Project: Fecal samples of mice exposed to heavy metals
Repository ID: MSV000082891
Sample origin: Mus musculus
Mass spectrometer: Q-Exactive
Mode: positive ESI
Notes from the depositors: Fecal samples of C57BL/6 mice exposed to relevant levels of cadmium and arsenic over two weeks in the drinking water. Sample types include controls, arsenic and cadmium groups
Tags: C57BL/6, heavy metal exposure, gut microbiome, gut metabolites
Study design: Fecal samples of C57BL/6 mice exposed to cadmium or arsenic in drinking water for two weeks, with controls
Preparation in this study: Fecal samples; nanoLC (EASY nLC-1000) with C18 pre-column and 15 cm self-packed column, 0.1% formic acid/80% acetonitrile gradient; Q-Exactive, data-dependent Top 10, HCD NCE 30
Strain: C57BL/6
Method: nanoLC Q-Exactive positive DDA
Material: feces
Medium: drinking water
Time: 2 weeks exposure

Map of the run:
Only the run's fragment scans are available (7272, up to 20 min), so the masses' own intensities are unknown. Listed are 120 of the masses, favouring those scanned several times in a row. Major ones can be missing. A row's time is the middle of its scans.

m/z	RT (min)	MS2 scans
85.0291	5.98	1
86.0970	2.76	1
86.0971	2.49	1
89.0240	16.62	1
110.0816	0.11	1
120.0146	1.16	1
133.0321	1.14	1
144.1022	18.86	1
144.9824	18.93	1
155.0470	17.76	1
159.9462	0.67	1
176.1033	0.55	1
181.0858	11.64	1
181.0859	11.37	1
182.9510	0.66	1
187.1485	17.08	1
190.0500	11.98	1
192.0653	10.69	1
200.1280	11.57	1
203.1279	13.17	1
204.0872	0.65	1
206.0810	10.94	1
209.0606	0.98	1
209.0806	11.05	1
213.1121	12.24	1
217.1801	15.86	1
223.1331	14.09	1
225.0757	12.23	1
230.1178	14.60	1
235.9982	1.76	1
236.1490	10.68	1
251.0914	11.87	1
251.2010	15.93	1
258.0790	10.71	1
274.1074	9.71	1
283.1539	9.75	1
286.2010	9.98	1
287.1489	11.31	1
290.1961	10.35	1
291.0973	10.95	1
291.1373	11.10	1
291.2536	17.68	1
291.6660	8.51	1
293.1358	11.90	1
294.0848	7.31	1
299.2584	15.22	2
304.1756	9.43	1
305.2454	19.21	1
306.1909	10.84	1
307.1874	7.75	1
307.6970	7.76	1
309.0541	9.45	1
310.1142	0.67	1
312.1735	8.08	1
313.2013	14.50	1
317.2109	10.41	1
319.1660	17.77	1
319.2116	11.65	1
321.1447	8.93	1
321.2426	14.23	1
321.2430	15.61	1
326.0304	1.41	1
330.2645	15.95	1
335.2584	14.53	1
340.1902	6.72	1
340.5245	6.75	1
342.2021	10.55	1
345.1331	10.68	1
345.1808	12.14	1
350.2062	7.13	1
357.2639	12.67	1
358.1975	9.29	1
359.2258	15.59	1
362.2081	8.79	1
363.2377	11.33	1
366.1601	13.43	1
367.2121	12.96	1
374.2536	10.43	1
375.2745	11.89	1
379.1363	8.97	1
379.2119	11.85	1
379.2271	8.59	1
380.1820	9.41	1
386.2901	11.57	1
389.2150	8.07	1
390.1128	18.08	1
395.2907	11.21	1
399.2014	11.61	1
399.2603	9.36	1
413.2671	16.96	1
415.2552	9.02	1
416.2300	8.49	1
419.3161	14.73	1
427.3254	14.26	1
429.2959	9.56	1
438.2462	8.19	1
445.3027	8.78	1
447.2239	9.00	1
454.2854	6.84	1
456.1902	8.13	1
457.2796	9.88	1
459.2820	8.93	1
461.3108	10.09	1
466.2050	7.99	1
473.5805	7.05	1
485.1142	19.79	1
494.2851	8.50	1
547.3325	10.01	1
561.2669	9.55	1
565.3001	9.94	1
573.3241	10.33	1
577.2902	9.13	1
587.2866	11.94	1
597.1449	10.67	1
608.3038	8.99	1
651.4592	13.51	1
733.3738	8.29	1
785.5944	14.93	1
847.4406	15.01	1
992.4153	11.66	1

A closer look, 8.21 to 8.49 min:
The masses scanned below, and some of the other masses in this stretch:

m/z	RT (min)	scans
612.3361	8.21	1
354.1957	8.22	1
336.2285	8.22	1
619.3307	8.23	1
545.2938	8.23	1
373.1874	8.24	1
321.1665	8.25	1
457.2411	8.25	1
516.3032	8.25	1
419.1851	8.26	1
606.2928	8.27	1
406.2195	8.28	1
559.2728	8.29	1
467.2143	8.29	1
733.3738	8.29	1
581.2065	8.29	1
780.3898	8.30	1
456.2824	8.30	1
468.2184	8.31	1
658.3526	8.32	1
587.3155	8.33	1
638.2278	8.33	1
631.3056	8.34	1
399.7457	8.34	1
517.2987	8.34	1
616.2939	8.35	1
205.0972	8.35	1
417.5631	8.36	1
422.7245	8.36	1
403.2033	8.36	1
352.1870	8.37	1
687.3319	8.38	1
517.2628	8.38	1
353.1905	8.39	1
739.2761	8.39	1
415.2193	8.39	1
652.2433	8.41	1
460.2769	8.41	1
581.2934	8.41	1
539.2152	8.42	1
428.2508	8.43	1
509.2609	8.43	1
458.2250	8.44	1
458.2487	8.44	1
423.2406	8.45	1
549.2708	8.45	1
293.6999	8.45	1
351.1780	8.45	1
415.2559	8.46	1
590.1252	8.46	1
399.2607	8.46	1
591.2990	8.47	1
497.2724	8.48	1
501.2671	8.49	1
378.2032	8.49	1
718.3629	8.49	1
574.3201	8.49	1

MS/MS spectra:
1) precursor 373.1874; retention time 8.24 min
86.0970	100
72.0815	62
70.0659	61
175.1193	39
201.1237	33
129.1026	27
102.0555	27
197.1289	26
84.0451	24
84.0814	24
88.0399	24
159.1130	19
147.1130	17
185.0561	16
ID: Small ions: 147.1130 C6H15N2O2+, 102.0555 C4H8NO2+, 88.0399 C3H6NO2+, 86.0970 C5H12N+, 84.0814 C5H10N+, 84.0451 C4H6NO+, 72.0815 C4H10N+, 70.0659 C4H8N+. Often a marker: 86.0970 (leucine or isoleucine immonium), 84.0814 (lysine or pipecolate immonium), 84.0451 (glutamate or glutamine fragment); isomers are possible. Candidate ion formulas, none certain: C19H25N4O4+ 0.49.

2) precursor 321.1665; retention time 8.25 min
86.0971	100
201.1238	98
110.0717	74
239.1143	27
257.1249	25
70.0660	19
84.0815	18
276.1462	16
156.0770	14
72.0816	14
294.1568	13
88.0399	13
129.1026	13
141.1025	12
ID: Mass differences fit HCN to 294.1568, CH3NO to 276.1462, C6H12O6 to 141.1025. Small ions: 156.0770 C6H10N3O2+, 110.0717 C5H8N3+, 88.0399 C3H6NO2+, 86.0971 C5H12N+, 84.0815 C5H10N+, 72.0816 C4H10N+, 70.0660 C4H8N+. Often a marker: 110.0717 (histidine immonium), 86.0971 (leucine or isoleucine immonium), 84.0815 (lysine or pipecolate immonium); isomers are possible.

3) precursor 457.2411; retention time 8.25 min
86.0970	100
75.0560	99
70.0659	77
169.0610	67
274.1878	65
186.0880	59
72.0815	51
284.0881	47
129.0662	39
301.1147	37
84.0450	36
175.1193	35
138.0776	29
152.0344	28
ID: Ion formula probably C19H33N6O7+. The call may need more than this one scan. (p = 0.66).
Peak formulas, by exact mass: m/z 70.0659 C4H8N+; m/z 72.0815 C4H10N+; m/z 75.0560 C2H7N2O+; m/z 84.0450 C4H6NO+; m/z 86.0970 C5H12N+; m/z 129.0662 C5H9N2O2+; m/z 152.0344 C7H6NO3+; m/z 169.0610 C7H9N2O3+; m/z 175.1193 C6H15N4O2+; m/z 186.0880 C7H12N3O3+; m/z 274.1878 C11H24N5O3+; m/z 284.0881 C11H14N3O6+; m/z 301.1147 C11H17N4O6+

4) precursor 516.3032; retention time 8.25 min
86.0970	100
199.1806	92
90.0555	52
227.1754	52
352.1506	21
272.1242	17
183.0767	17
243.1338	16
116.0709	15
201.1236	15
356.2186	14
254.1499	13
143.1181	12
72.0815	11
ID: Ion formula probably C23H42N5O8+. (p = 0.53).
Peak formulas, by exact mass: m/z 72.0815 C4H10N+; m/z 86.0970 C5H12N+; m/z 90.0555 C3H8NO2+; m/z 116.0709 C5H10NO2+; m/z 143.1181 C7H15N2O+; m/z 183.0767 C8H11N2O3+; m/z 199.1806 C11H23N2O+; m/z 201.1236 C9H17N2O3+; m/z 254.1499 C12H20N3O3+; m/z 272.1242 C11H18N3O5+; m/z 356.2186 C17H30N3O5+

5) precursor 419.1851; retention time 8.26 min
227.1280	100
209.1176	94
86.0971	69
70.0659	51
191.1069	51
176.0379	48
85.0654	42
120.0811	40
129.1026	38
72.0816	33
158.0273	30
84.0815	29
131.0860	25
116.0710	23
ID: Candidate ion formulas, none certain: C18H31N2O7S+ 0.67. Top candidate: [M+H]+ of C18H30N2O7S. Assuming C18H31N2O7S+: assigned ions: 227.1280 C12H19O4+, 209.1176 C12H17O3+, 191.1069 C12H15O2+, 176.0379 C6H10NO3S+, 158.0273 C6H8NO2S+, 131.0860 C10H11+, 129.1026 C6H13N2O+, 120.0811 C8H10N+, 116.0710 C5H10NO2+, 86.0971 C5H12N+, 85.0654 C5H9O+, 84.0815 C5H10N+, 72.0816 C4H10N+, 70.0659 C4H8N+.

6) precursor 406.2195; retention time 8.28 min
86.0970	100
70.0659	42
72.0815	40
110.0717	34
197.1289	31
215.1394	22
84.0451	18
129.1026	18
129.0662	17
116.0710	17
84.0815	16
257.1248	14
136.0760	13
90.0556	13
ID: Small ions: 129.0662 C5H9N2O2+, 116.0710 C5H10NO2+, 110.0717 C5H8N3+, 90.0556 C3H8NO2+, 86.0970 C5H12N+, 84.0815 C5H10N+, 84.0451 C4H6NO+, 72.0815 C4H10N+, 70.0659 C4H8N+. Often a marker: 110.0717 (histidine immonium), 86.0970 (leucine or isoleucine immonium), 84.0815 (lysine or pipecolate immonium); isomers are possible. Candidate ion formulas, none certain: C17H32N3O8+ 0.14.

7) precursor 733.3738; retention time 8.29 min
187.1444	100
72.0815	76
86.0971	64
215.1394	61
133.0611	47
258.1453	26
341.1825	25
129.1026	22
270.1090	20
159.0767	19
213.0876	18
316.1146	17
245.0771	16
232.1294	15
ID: Small ions: 159.0767 C6H11N2O3+, 86.0971 C5H12N+, 72.0815 C4H10N+. Often a marker: 86.0971 (leucine or isoleucine immonium); isomers are possible.

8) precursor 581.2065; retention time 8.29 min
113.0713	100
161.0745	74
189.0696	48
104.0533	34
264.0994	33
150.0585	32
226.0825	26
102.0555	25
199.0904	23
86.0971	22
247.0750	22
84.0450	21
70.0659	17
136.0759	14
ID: Small ions: 113.0713 C5H9N2O+, 102.0555 C4H8NO2+, 86.0971 C5H12N+, 84.0450 C4H6NO+, 70.0659 C4H8N+. Often a marker: 86.0971 (leucine or isoleucine immonium), 84.0450 (glutamate or glutamine fragment), 70.0659 (proline immonium); isomers are possible.

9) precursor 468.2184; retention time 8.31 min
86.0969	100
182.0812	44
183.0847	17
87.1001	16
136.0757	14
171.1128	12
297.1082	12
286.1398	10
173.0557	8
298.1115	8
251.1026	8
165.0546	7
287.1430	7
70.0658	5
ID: Ion C21H31N4O8+, likely [M+H]+ of C21H30N4O8; structure open. (p = 0.92) Class: Polypeptides. What was isolated is the M+1 isotope of that ion.

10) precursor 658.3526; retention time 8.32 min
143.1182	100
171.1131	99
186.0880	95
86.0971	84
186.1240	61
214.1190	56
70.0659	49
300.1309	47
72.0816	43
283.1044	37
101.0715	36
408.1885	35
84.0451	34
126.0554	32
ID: Small ions: 101.0715 C4H9N2O+, 86.0971 C5H12N+, 84.0451 C4H6NO+, 72.0816 C4H10N+, 70.0659 C4H8N+. Often a marker: 86.0971 (leucine or isoleucine immonium), 84.0451 (glutamate or glutamine fragment), 70.0659 (proline immonium); isomers are possible.

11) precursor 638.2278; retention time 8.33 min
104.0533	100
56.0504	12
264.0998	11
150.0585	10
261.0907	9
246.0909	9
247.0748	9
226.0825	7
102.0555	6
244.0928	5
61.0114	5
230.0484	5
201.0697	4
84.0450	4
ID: Small ions: 102.0555 C4H8NO2+, 56.0504 C3H6N+.

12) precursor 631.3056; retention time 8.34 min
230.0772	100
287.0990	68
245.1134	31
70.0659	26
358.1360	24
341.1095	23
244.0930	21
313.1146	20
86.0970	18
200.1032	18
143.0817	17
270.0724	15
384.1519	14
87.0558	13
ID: Ion C25H43N8O11+, likely [M+H]+ of C25H42N8O11; structure open. (p = 0.77).
Peak formulas, by exact mass: m/z 70.0659 C4H8N+; m/z 86.0970 C5H12N+; m/z 87.0558 C3H7N2O+; m/z 143.0817 C6H11N2O2+; m/z 200.1032 C8H14N3O3+; m/z 230.0772 C8H12N3O5+; m/z 244.0930 C9H14N3O5+; m/z 245.1134 C10H17N2O5+; m/z 270.0724 C10H12N3O6+

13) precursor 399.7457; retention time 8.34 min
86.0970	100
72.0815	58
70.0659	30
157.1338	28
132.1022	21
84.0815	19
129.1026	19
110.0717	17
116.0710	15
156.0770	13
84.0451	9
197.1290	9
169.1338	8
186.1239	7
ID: Small ions: 156.0770 C6H10N3O2+, 116.0710 C5H10NO2+, 110.0717 C5H8N3+, 86.0970 C5H12N+, 84.0815 C5H10N+, 84.0451 C4H6NO+, 72.0815 C4H10N+, 70.0659 C4H8N+. Often a marker: 110.0717 (histidine immonium), 86.0970 (leucine or isoleucine immonium), 84.0815 (lysine or pipecolate immonium); isomers are possible.

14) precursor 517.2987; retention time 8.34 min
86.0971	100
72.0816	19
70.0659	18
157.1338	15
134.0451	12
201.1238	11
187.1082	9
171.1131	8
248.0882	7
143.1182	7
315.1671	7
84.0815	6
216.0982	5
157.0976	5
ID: Small ions: 86.0971 C5H12N+, 84.0815 C5H10N+, 72.0816 C4H10N+, 70.0659 C4H8N+. Often a marker: 86.0971 (leucine or isoleucine immonium), 70.0659 (proline immonium); isomers are possible.

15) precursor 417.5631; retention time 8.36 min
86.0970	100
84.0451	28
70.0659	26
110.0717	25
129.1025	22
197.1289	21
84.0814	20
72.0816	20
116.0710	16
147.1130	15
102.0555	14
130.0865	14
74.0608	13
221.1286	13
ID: Small ions: 147.1130 C6H15N2O2+, 116.0710 C5H10NO2+, 110.0717 C5H8N3+, 102.0555 C4H8NO2+, 86.0970 C5H12N+, 84.0814 C5H10N+, 84.0451 C4H6NO+, 74.0608 C3H8NO+, 72.0816 C4H10N+, 70.0659 C4H8N+. Often a marker: 110.0717 (histidine immonium), 86.0970 (leucine or isoleucine immonium), 84.0814 (lysine or pipecolate immonium); isomers are possible.

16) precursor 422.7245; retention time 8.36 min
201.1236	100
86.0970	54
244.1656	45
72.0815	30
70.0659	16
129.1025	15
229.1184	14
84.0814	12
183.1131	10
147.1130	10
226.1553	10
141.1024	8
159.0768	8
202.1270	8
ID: Small ions: 159.0768 C6H11N2O3+, 147.1130 C6H15N2O2+, 86.0970 C5H12N+, 84.0814 C5H10N+, 72.0815 C4H10N+, 70.0659 C4H8N+. Often a marker: 86.0970 (leucine or isoleucine immonium), 70.0659 (proline immonium); isomers are possible.

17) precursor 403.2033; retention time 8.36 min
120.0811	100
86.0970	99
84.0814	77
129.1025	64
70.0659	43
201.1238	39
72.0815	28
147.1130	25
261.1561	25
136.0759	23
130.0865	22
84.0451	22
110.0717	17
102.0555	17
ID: Small ions: 147.1130 C6H15N2O2+, 120.0811 C8H10N+, 110.0717 C5H8N3+, 102.0555 C4H8NO2+, 86.0970 C5H12N+, 84.0814 C5H10N+, 84.0451 C4H6NO+, 72.0815 C4H10N+, 70.0659 C4H8N+. Often a marker: 120.0811 (phenylalanine immonium), 110.0717 (histidine immonium), 86.0970 (leucine or isoleucine immonium); isomers are possible.

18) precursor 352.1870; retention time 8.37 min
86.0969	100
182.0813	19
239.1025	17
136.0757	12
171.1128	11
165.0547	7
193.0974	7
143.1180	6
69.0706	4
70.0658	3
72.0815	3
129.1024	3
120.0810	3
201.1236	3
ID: Ion C17H26N3O5+, likely [M+H]+ of C17H25N3O5; structure open. (p = 0.98).
Peak formulas, by exact mass: m/z 69.0706 C5H9+; m/z 86.0969 C5H12N+; m/z 136.0757 C8H10NO+; m/z 143.1180 C7H15N2O+; m/z 165.0547 C9H9O3+; m/z 171.1128 C8H15N2O2+; m/z 182.0813 C9H12NO3+; m/z 193.0974 C10H13N2O2+; m/z 239.1025 C11H15N2O4+
Candidates for C17H25N3O5 [M+H]+, with the chance of each: 7% Gly-Leu-Tyr, CC(C)CC(NC(=O)CN)C(=O)NC(Cc1ccc(O)cc1)C(=O)O; 6% Gly-Ile-Tyr, CCC(C)C(NC(=O)CN)C(=O)NC(Cc1ccc(O)cc1)C(=O)O; 6% Ile-Gly-Tyr, CCC(C)C(N)C(=O)NCC(=O)NC(Cc1ccc(O)cc1)C(=O)O; 5% Leu-Gly-Tyr, CC(C)CC(N)C(=O)NCC(=O)NC(Cc1ccc(O)cc1)C(=O)O; 76% something else

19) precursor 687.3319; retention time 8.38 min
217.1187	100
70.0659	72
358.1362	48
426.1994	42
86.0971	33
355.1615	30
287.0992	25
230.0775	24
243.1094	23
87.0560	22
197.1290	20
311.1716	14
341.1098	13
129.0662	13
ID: Ion C28H47N8O12+, likely [M+H]+ of C28H46N8O12; structure open. (p = 0.83). Class: Polypeptides.
Peak formulas, by exact mass: m/z 70.0659 C4H8N+; m/z 86.0971 C5H12N+; m/z 87.0560 C3H7N2O+; m/z 129.0662 C5H9N2O2+; m/z 197.1290 C10H17N2O2+; m/z 217.1187 C9H17N2O4+; m/z 230.0775 C8H12N3O5+

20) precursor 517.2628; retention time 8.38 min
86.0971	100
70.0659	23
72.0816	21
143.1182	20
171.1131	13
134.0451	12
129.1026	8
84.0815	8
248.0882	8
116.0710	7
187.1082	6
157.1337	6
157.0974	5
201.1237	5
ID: Ion formula probably C21H37N6O9+. The call may need more than this one scan. (p = 0.56).
Peak formulas, by exact mass: m/z 70.0659 C4H8N+; m/z 72.0816 C4H10N+; m/z 84.0815 C5H10N+; m/z 86.0971 C5H12N+; m/z 116.0710 C5H10NO2+; m/z 129.1026 C6H13N2O+; m/z 134.0451 C4H8NO4+; m/z 143.1182 C7H15N2O+; m/z 157.0974 C7H13N2O2+; m/z 157.1337 C8H17N2O+; m/z 171.1131 C8H15N2O2+; m/z 187.1082 C8H15N2O3+; m/z 201.1237 C9H17N2O3+; m/z 248.0882 C8H14N3O6+

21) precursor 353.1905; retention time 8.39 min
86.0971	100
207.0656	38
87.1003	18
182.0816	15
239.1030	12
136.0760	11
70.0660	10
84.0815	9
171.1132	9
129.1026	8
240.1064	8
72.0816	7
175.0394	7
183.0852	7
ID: Ion C17H26N3O5+, likely [M+H]+ of C17H25N3O5; structure open. What was isolated is the M+1 isotope of that ion. (p = 0.88)

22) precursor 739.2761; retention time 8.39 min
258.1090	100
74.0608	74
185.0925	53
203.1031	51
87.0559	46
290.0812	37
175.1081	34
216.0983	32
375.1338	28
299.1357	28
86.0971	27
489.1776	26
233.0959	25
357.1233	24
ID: Ion C27H47N8O12S2+, likely [M+H]+ of C27H46N8O12S2; structure open. (p = 0.73).
Peak formulas, by exact mass: m/z 74.0608 C3H8NO+; m/z 86.0971 C5H12N+; m/z 87.0559 C3H7N2O+; m/z 175.1081 C7H15N2O3+; m/z 185.0925 C8H13N2O3+; m/z 203.1031 C8H15N2O4+; m/z 216.0983 C8H14N3O4+; m/z 258.1090 C10H16N3O5+

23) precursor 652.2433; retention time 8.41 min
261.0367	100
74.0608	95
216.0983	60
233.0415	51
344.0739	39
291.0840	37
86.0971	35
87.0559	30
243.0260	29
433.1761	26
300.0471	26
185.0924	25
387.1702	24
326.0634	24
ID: Small ions: 87.0559 C3H7N2O+, 86.0971 C5H12N+, 74.0608 C3H8NO+.

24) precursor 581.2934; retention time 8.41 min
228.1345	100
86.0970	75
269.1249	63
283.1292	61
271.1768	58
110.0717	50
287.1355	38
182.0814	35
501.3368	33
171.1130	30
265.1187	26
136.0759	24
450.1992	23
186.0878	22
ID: Ion C26H41N6O9+, likely [M+H]+ of C26H40N6O9; structure open. (p = 0.98). Class: Polypeptides.
Peak formulas, by exact mass: m/z 86.0970 C5H12N+; m/z 110.0717 C5H8N3+; m/z 136.0759 C8H10NO+; m/z 171.1130 C8H15N2O2+; m/z 182.0814 C9H12NO3+; m/z 186.0878 C7H12N3O3+; m/z 228.1345 C10H18N3O3+; m/z 265.1187 C13H17N2O4+; m/z 271.1768 C12H23N4O3+; m/z 283.1292 C13H19N2O5+; m/z 450.1992 C20H28N5O7+

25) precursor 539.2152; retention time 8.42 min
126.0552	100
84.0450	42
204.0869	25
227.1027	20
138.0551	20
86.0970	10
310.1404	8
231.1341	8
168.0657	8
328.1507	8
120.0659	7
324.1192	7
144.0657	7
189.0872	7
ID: Small ions: 144.0657 C6H10NO3+, 120.0659 C4H10NO3+, 86.0970 C5H12N+, 84.0450 C4H6NO+. Often a marker: 84.0450 (glutamate or glutamine fragment); isomers are possible.

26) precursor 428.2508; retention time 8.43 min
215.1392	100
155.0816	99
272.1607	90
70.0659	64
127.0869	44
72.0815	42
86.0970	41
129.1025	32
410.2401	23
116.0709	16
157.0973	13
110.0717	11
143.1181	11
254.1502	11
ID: Ion C19H34N5O6+, likely [M+H]+ of C19H33N5O6; structure open. (p = 0.99).
Peak formulas, by exact mass: m/z 70.0659 C4H8N+; m/z 72.0815 C4H10N+; m/z 86.0970 C5H12N+; m/z 110.0717 C5H8N3+; m/z 116.0709 C5H10NO2+; m/z 127.0869 C6H11N2O+; m/z 129.1025 C6H13N2O+; m/z 143.1181 C7H15N2O+; m/z 155.0816 C7H11N2O2+; m/z 157.0973 C7H13N2O2+; m/z 215.1392 C10H19N2O3+; m/z 254.1502 C12H20N3O3+; m/z 272.1607 C12H22N3O4+; m/z 410.2401 C19H32N5O5+
Candidates for C19H33N5O6 [M+H]+, with the chance of each: 19% CC(C)C(NC(=O)C1CCCN1C(=O)CNC(=O)C(NC(=O)CN)C(C)C)C(=O)O (in silico); 81% something else

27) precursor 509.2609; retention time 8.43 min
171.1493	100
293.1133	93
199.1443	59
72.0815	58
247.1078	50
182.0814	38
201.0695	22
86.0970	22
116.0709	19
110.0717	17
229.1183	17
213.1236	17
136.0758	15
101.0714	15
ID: Ion C24H37N4O8+, likely [M+H]+ of C24H36N4O8; structure open. (p = 1.00).
Peak formulas, by exact mass: m/z 72.0815 C4H10N+; m/z 86.0970 C5H12N+; m/z 101.0714 C4H9N2O+; m/z 110.0717 C5H8N3+; m/z 116.0709 C5H10NO2+; m/z 136.0758 C8H10NO+; m/z 171.1493 C9H19N2O+; m/z 182.0814 C9H12NO3+; m/z 199.1443 C10H19N2O2+; m/z 213.1236 C10H17N2O3+; m/z 229.1183 C10H17N2O4+; m/z 247.1078 C13H15N2O3+; m/z 293.1133 C14H17N2O5+
Candidates for C24H36N4O8 [M+H]+, with the chance of each: 12% CC(C)C(N)C(=O)NC(C(=O)NC(CCC(=O)O)C(=O)NC(Cc1ccc(O)cc1)C(=O)O)C(C)C (in silico); 88% something else

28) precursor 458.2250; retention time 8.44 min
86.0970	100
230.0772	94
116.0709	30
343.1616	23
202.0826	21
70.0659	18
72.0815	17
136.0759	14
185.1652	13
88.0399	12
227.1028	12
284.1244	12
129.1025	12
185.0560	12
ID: Ion C19H32N5O8+, likely [M+H]+ of C19H31N5O8; structure open. (p = 0.97).
Peak formulas, by exact mass: m/z 70.0659 C4H8N+; m/z 72.0815 C4H10N+; m/z 86.0970 C5H12N+; m/z 88.0399 C3H6NO2+; m/z 116.0709 C5H10NO2+; m/z 129.1025 C6H13N2O+; m/z 136.0759 C8H10NO+; m/z 185.0560 C7H9N2O4+; m/z 185.1652 C10H21N2O+; m/z 202.0826 C7H12N3O4+; m/z 227.1028 C10H15N2O4+; m/z 230.0772 C8H12N3O5+; m/z 284.1244 C12H18N3O5+; m/z 343.1616 C14H23N4O6+

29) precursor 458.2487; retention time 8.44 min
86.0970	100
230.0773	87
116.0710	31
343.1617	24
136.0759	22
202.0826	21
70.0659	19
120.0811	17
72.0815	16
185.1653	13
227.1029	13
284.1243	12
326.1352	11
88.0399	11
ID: Small ions: 120.0811 C8H10N+, 116.0710 C5H10NO2+, 88.0399 C3H6NO2+, 86.0970 C5H12N+, 72.0815 C4H10N+, 70.0659 C4H8N+. Often a marker: 120.0811 (phenylalanine immonium), 70.0659 (proline immonium); isomers are possible.

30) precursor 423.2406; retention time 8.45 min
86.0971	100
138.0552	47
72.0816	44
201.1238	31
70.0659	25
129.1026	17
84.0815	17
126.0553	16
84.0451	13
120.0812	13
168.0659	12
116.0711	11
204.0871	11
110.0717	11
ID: Small ions: 120.0812 C8H10N+, 116.0711 C5H10NO2+, 110.0717 C5H8N3+, 86.0971 C5H12N+, 84.0815 C5H10N+, 84.0451 C4H6NO+, 72.0816 C4H10N+, 70.0659 C4H8N+. Often a marker: 86.0971 (leucine or isoleucine immonium), 84.0815 (lysine or pipecolate immonium), 70.0659 (proline immonium); isomers are possible.

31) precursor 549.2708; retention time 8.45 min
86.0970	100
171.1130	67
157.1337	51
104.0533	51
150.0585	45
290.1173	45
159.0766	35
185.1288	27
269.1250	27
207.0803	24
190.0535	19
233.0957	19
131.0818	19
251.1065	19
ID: Small ions: 159.0766 C6H11N2O3+, 131.0818 C5H11N2O2+, 86.0970 C5H12N+. Often a marker: 86.0970 (leucine or isoleucine immonium); isomers are possible.

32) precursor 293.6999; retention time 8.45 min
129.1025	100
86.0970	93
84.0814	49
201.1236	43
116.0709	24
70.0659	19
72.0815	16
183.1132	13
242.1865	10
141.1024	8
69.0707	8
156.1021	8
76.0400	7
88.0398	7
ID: Small ions: 88.0398 C3H6NO2+, 86.0970 C5H12N+, 84.0814 C5H10N+, 76.0400 C2H6NO2+, 72.0815 C4H10N+, 70.0659 C4H8N+, 69.0707 C5H9+. Often a marker: 86.0970 (leucine or isoleucine immonium), 84.0814 (lysine or pipecolate immonium), 70.0659 (proline immonium); isomers are possible.

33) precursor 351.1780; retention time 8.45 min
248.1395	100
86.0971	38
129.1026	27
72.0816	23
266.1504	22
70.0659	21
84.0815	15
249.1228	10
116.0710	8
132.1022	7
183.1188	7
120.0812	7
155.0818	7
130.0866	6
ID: Small ions: 120.0812 C8H10N+, 116.0710 C5H10NO2+, 86.0971 C5H12N+, 84.0815 C5H10N+, 72.0816 C4H10N+, 70.0659 C4H8N+. Often a marker: 86.0971 (leucine or isoleucine immonium), 84.0815 (lysine or pipecolate immonium), 70.0659 (proline immonium); isomers are possible.

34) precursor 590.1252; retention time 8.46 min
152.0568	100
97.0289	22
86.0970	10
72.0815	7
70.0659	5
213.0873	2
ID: Ion C19H25N7O13P+, likely [M+H]+ of C19H24N7O13P; structure open. (p = 0.89). Class: Purine nucleotides.
Peak formulas, by exact mass: m/z 70.0659 C4H8N+; m/z 72.0815 C4H10N+; m/z 86.0970 C5H12N+; m/z 97.0289 C5H5O2+
Candidates for C19H24N7O13P [M+H]+, with the chance of each: 12% Nc1nc2c(ncn2C2OC(CO)C(OP(=O)(O)OCC3OC(n4ccc(=O)[nH]c4=O)C(O)C3O)C2O)c(=O)[nH]1; 10% N=c1nc(O)c2ncn(C3OC(COP(=O)(O)OC4C(O)C(CO)OC4n4ccc(O)nc4=O)C(O)C3O)c2[nH]1; 4% Nc1nc2c(ncn2C2OC(COP(=O)(O)OC3C(CO)OC(n4ccc(=O)[nH]c4=O)C3O)C(O)C2O)c(=O)[nH]1; 74% something else

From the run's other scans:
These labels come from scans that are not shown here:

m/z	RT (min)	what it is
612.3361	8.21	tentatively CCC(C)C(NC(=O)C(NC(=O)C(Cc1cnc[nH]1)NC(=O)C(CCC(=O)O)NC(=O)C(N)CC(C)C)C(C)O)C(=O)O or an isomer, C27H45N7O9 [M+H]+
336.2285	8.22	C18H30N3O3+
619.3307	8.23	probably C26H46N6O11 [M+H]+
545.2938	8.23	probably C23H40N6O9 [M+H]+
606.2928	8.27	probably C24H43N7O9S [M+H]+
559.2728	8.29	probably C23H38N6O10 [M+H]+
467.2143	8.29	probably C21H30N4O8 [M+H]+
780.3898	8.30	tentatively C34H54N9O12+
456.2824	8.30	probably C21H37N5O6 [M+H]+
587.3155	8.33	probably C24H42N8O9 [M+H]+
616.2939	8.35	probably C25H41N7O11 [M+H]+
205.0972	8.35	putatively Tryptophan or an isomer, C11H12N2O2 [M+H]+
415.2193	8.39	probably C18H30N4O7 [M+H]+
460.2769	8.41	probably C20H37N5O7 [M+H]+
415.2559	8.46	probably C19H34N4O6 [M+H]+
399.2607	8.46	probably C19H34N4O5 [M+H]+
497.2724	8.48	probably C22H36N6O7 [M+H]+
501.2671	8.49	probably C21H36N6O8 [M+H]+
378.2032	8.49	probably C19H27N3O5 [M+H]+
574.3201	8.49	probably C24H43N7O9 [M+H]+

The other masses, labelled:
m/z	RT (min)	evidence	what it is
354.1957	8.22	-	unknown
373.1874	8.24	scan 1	unknown
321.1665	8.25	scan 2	unknown
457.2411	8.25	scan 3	tentatively C19H33N6O7+
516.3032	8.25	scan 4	tentatively C23H42N5O8+
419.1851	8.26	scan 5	unknown
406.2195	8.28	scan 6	unknown
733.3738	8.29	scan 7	unknown
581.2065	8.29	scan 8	unknown
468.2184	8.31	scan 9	perhaps an isotope peak of C21H31N4O8+
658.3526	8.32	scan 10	unknown
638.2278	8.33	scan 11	unknown
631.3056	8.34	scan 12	probably C25H42N8O11 [M+H]+
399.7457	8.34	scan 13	unknown
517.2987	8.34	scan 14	unknown
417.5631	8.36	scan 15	unknown
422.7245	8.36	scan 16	unknown
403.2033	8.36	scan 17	unknown
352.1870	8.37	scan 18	probably C17H25N3O5 [M+H]+
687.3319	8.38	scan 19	probably C28H46N8O12 [M+H]+
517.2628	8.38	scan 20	tentatively C21H37N6O9+
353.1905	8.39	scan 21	perhaps an isotope peak of C17H26N3O5+
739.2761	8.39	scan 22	probably C27H46N8O12S2 [M+H]+
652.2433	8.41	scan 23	unknown
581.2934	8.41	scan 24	probably C26H40N6O9 [M+H]+
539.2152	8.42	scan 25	unknown
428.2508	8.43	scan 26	probably C19H33N5O6 [M+H]+
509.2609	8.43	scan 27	probably C24H36N4O8 [M+H]+
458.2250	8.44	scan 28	probably C19H31N5O8 [M+H]+
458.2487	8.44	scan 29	unknown
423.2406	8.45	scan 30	unknown
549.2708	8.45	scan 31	unknown
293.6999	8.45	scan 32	unknown
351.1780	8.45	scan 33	unknown
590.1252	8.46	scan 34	probably C19H24N7O13P [M+H]+
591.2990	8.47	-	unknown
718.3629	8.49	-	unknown